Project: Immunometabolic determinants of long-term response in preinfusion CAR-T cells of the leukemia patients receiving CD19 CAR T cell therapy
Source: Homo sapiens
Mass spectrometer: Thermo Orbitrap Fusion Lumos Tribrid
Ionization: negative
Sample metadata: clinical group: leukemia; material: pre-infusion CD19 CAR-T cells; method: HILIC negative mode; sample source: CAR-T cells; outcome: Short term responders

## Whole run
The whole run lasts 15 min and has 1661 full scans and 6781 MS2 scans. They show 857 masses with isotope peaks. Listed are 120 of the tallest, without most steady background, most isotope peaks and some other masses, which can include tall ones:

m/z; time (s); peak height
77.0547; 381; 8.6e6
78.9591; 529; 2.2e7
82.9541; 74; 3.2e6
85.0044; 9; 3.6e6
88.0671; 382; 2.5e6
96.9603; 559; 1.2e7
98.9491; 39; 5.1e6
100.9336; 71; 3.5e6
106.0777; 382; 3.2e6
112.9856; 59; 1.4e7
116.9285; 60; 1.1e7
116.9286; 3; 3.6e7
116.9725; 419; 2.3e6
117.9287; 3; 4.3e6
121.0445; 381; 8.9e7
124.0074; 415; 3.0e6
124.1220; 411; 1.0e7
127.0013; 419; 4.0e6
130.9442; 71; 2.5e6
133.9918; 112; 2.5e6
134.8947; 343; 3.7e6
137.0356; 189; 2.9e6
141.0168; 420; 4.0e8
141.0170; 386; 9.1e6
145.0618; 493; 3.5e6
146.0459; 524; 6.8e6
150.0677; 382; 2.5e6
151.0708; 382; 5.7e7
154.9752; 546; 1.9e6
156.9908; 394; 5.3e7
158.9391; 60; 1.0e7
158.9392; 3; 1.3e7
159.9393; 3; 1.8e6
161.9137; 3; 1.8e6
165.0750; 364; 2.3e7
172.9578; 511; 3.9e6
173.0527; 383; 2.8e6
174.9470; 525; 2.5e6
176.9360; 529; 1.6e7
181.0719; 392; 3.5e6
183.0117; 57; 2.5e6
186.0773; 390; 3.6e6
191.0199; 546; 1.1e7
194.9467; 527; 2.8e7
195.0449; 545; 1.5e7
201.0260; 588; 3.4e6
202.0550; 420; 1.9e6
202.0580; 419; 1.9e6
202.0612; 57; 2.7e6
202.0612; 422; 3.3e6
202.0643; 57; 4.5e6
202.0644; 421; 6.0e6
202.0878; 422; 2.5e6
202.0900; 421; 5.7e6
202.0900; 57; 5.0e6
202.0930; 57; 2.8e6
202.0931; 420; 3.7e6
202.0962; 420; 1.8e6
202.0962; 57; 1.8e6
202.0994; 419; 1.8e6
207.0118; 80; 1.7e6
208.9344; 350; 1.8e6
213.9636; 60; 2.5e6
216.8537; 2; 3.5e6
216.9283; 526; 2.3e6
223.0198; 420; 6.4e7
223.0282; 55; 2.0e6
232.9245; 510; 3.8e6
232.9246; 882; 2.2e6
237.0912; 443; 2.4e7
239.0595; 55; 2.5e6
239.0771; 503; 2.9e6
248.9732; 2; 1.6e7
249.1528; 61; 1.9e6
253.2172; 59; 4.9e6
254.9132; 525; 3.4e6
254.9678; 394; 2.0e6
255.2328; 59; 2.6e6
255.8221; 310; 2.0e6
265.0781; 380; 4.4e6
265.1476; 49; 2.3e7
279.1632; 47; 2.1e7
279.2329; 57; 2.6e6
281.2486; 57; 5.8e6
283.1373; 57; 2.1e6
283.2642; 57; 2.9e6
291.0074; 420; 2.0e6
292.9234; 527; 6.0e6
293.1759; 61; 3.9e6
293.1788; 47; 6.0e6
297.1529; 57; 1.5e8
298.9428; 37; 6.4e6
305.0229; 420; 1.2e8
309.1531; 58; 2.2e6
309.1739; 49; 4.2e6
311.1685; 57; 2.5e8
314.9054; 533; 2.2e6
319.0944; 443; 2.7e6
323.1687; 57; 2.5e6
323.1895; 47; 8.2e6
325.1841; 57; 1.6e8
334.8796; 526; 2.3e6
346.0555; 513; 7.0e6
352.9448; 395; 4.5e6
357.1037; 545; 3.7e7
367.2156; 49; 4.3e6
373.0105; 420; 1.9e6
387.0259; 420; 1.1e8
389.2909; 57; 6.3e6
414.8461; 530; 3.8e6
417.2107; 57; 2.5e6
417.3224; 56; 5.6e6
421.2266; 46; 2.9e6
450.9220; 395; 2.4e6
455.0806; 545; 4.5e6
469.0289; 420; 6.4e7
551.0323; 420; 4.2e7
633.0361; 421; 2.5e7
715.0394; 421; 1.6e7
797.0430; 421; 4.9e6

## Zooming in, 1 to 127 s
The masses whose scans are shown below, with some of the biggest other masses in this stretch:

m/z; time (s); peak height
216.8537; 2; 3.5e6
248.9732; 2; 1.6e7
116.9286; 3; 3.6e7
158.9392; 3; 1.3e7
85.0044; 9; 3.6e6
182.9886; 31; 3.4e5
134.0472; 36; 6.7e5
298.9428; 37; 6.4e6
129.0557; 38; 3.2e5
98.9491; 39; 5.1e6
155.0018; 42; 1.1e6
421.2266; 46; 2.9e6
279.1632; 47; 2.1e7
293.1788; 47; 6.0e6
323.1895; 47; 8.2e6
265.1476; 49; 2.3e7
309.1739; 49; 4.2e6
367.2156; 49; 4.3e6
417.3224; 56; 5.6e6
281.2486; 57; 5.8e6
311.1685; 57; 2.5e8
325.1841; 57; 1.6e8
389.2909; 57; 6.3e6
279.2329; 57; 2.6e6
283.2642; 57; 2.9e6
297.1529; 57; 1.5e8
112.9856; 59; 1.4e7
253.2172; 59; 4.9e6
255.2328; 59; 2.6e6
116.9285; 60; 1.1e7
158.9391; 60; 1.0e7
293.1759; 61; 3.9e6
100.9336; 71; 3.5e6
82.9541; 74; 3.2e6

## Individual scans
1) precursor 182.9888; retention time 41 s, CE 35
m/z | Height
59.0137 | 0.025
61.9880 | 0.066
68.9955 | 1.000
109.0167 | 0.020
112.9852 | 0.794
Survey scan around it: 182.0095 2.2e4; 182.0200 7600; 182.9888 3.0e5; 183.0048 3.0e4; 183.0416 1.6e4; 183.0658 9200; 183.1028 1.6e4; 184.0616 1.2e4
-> Composition C3HF6O2-; not identified further. Class: Organooxygen compounds.
Peaks: m/z 68.9955 CF3- (loss of C2HF3O2); m/z 112.9852 C2F3O2- (loss of CHF3)

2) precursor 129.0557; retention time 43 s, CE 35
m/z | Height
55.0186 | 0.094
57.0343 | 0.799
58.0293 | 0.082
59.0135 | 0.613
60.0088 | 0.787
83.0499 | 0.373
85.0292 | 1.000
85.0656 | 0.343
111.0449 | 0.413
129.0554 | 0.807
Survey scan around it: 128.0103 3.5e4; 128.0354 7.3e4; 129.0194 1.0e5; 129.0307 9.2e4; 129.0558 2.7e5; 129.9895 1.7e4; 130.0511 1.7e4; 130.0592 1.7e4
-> Composition C6H9O3-; not identified further.
Peaks: m/z 55.0186 C3H3O- (loss of C3H6O2); m/z 57.0343 C3H5O- (loss of C3H4O2); m/z 59.0135 C2H3O2- (loss of C4H6O); m/z 83.0499 C5H7O- (loss of CH2O2); m/z 85.0292 C4H5O2- (loss of C2H4O); m/z 85.0656 C5H9O- (loss of CO2); m/z 111.0449 C6H7O2- (loss of H2O); m/z 129.0554 C6H9O3- precursor

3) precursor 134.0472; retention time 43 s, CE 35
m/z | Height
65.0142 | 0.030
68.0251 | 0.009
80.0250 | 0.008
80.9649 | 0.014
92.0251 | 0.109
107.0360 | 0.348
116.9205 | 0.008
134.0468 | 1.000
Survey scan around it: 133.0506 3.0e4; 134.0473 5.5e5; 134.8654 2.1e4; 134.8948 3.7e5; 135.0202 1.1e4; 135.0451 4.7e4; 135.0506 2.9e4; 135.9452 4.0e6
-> Level 2: Adenine | C5H5N5 | [M-H]- | Nc1ncnc2[nH]cnc12. Compound class: Imidazopyrimidines.
Peaks: m/z 65.0142 C3HN2- (loss of C2H3N3); m/z 80.0250 C3H2N3- (loss of C2H2N2); m/z 92.0251 C4H2N3- (loss of CH2N2); m/z 107.0360 C4H3N4- (loss of HCN); m/z 134.0468 C5H4N5- precursor

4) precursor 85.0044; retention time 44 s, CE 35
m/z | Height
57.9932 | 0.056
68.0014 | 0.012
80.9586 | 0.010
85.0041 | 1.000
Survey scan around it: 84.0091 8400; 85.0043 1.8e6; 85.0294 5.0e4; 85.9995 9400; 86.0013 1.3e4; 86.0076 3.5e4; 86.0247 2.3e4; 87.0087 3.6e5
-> C2HN2O2-; most likely C2H2N2O2 as [M-H]-. No structure assigned.
Peaks: m/z 57.9932 CNO2- (loss of HCN); m/z 68.0014 C2N2O-•; m/z 85.0041 C2HN2O2- precursor
Chance of each structure for C2H2N2O2 [M-H]-: 1-cyano-N-hydroxyformamide, N#CC(=O)NO (28%); none of these (72%)

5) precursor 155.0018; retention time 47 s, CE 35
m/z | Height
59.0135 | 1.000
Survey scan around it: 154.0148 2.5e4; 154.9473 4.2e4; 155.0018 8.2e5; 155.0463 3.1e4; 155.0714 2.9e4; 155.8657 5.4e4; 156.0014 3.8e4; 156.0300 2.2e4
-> Best ion formula, uncertain: C3H7O5S-. The call may need more than this one scan.
Peaks: m/z 59.0135 C2H3O2- (loss of CH4O3S)
Chance of each structure for C3H8O5S [M-H]-: LLQ, O=S(=O)(O)CC(O)CO (45%); 2,2-dihydroxypropane-1-sulfonic acid, CC(O)(O)CS(=O)(=O)O (3%); none of these (52%)

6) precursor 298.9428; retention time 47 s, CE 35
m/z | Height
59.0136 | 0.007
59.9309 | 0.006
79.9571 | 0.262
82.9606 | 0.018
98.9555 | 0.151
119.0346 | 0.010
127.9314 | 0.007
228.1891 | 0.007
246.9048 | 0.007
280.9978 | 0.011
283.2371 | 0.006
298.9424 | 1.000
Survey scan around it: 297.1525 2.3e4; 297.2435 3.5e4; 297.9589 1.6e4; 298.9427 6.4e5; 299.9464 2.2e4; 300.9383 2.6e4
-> Likely inorganic or metal-containing ion.

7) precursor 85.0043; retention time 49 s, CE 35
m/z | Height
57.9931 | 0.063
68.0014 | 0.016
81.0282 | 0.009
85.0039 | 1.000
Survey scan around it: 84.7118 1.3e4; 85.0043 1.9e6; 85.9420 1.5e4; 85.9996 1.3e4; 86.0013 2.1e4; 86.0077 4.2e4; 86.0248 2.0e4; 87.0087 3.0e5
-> C2HN2O2-; most likely C2H2N2O2 as [M-H]-. No structure assigned.
Peaks: m/z 57.9931 CNO2- (loss of HCN); m/z 68.0014 C2N2O-•; m/z 85.0039 C2HN2O2- precursor
Chance of each structure for C2H2N2O2 [M-H]-: 1-cyano-N-hydroxyformamide, N#CC(=O)NO (30%); Furoxan, [O-][n+]1ccno1 (7%); none of these (63%)

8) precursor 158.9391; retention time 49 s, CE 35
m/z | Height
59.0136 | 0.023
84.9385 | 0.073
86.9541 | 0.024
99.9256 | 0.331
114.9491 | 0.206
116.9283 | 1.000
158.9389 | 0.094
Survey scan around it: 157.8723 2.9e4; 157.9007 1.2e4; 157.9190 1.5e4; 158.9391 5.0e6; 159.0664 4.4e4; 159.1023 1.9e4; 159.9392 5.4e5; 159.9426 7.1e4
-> Likely inorganic or metal-containing ion.

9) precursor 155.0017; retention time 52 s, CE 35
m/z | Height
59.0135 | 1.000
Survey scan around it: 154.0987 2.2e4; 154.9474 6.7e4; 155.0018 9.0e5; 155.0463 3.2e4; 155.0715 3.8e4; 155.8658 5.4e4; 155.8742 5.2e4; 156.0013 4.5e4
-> Best ion formula, uncertain: C3H7O5S-. The call may need more than this one scan.
Peaks: m/z 59.0135 C2H3O2- (loss of CH4O3S)
Chance of each structure for C3H8O5S [M-H]-: LLQ, O=S(=O)(O)CC(O)CO (45%); 2,2-dihydroxypropane-1-sulfonic acid, CC(O)(O)CS(=O)(=O)O (3%); none of these (52%)

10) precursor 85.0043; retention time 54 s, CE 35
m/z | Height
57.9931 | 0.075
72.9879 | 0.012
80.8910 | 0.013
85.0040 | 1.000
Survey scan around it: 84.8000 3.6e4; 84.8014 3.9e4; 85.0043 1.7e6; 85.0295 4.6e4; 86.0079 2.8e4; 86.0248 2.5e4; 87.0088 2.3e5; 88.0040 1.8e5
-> C2HN2O2-; most likely C2H2N2O2 as [M-H]-. No structure assigned.
Peaks: m/z 57.9931 CNO2- (loss of HCN); m/z 85.0040 C2HN2O2- precursor
Chance of each structure for C2H2N2O2 [M-H]-: 1-cyano-N-hydroxyformamide, N#CC(=O)NO (28%); none of these (72%)

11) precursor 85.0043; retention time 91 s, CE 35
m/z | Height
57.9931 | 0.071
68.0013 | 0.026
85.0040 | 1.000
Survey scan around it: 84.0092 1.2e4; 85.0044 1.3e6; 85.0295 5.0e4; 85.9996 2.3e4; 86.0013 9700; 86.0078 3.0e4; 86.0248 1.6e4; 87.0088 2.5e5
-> C2HN2O2-; most likely C2H2N2O2 as [M-H]-. No structure assigned.
Peaks: m/z 57.9931 CNO2- (loss of HCN); m/z 68.0013 C2N2O-•; m/z 85.0040 C2HN2O2- precursor
Chance of each structure for C2H2N2O2 [M-H]-: 1-cyano-N-hydroxyformamide, N#CC(=O)NO (50%); Furoxan, [O-][n+]1ccno1 (7%); none of these (43%)

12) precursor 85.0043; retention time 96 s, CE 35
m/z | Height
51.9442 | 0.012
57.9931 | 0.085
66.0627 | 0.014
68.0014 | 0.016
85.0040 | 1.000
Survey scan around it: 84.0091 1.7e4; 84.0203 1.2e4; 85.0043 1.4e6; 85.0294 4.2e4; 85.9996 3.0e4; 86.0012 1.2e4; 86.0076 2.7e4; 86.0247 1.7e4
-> C2HN2O2-; most likely C2H2N2O2 as [M-H]-. No structure assigned.
Peaks: m/z 57.9931 CNO2- (loss of HCN); m/z 68.0014 C2N2O-•; m/z 85.0040 C2HN2O2- precursor
Chance of each structure for C2H2N2O2 [M-H]-: 1-cyano-N-hydroxyformamide, N#CC(=O)NO (30%); Furoxan, [O-][n+]1ccno1 (9%); none of these (61%)

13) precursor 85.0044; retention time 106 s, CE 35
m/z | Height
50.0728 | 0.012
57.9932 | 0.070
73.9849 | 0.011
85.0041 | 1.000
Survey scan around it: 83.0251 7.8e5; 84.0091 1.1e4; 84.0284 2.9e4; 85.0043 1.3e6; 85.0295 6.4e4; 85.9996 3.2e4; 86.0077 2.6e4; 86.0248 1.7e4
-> C2HN2O2-; most likely C2H2N2O2 as [M-H]-. No structure assigned.
Peaks: m/z 57.9932 CNO2- (loss of HCN); m/z 85.0041 C2HN2O2- precursor
Chance of each structure for C2H2N2O2 [M-H]-: 1-cyano-N-hydroxyformamide, N#CC(=O)NO (28%); none of these (72%)

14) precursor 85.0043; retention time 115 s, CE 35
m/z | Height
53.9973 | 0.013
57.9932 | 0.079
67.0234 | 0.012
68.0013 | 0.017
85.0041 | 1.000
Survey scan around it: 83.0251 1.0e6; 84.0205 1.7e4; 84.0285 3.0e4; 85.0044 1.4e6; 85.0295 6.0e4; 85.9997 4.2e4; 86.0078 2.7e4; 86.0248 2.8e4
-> C2HN2O2-; most likely C2H2N2O2 as [M-H]-. No structure assigned.
Peaks: m/z 57.9932 CNO2- (loss of HCN); m/z 68.0013 C2N2O-•; m/z 85.0041 C2HN2O2- precursor
Chance of each structure for C2H2N2O2 [M-H]-: 1-cyano-N-hydroxyformamide, N#CC(=O)NO (30%); Furoxan, [O-][n+]1ccno1 (7%); N-(2-hydroxyiminoethenylidene)hydroxylamine, ON=C=C=NO (3%); none of these (60%)

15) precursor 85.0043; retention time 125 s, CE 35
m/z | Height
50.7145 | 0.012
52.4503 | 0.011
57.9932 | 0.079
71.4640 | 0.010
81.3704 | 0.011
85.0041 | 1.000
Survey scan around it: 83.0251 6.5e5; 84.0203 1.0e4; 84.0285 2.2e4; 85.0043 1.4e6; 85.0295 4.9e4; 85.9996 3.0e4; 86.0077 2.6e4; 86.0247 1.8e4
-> C2HN2O2-; most likely C2H2N2O2 as [M-H]-. No structure assigned. A better scan would help confirm this.
Peaks: m/z 57.9932 CNO2- (loss of HCN); m/z 85.0041 C2HN2O2- precursor
Chance of each structure for C2H2N2O2 [M-H]-: 1-cyano-N-hydroxyformamide, N#CC(=O)NO (43%); Furoxan, [O-][n+]1ccno1 (10%); none of these (47%)

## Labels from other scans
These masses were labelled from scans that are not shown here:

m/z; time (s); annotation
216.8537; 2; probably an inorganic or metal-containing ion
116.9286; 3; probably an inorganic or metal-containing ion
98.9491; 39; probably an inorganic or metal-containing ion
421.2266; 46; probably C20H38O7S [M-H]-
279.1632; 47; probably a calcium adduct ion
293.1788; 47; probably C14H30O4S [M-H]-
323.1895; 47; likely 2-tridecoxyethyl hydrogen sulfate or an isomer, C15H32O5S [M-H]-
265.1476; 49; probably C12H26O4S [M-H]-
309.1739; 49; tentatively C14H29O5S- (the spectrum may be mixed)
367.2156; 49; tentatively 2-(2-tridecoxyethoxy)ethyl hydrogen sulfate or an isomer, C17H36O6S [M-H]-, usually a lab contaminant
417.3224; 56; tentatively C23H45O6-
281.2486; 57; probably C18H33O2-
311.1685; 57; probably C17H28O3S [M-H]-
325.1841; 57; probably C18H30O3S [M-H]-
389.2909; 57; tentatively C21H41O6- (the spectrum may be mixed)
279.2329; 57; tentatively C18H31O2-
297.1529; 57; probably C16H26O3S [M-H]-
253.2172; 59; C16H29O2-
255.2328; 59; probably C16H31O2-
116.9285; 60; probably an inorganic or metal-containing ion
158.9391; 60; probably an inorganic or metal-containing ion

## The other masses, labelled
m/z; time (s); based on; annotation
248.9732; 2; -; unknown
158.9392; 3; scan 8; probably an inorganic or metal-containing ion
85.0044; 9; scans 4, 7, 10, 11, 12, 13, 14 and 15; probably C2H2N2O2 [M-H]-
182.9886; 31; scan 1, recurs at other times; C3HF6O2- (perhaps background, or a peak's tail)
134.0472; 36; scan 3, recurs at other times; putatively Adenine, C5H5N5 [M-H]- (perhaps background, or a peak's tail)
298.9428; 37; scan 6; probably an inorganic or metal-containing ion
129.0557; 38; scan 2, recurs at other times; C6H9O3- (perhaps background, or a peak's tail)
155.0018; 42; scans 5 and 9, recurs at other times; tentatively C3H7O5S- (perhaps background, or a peak's tail)
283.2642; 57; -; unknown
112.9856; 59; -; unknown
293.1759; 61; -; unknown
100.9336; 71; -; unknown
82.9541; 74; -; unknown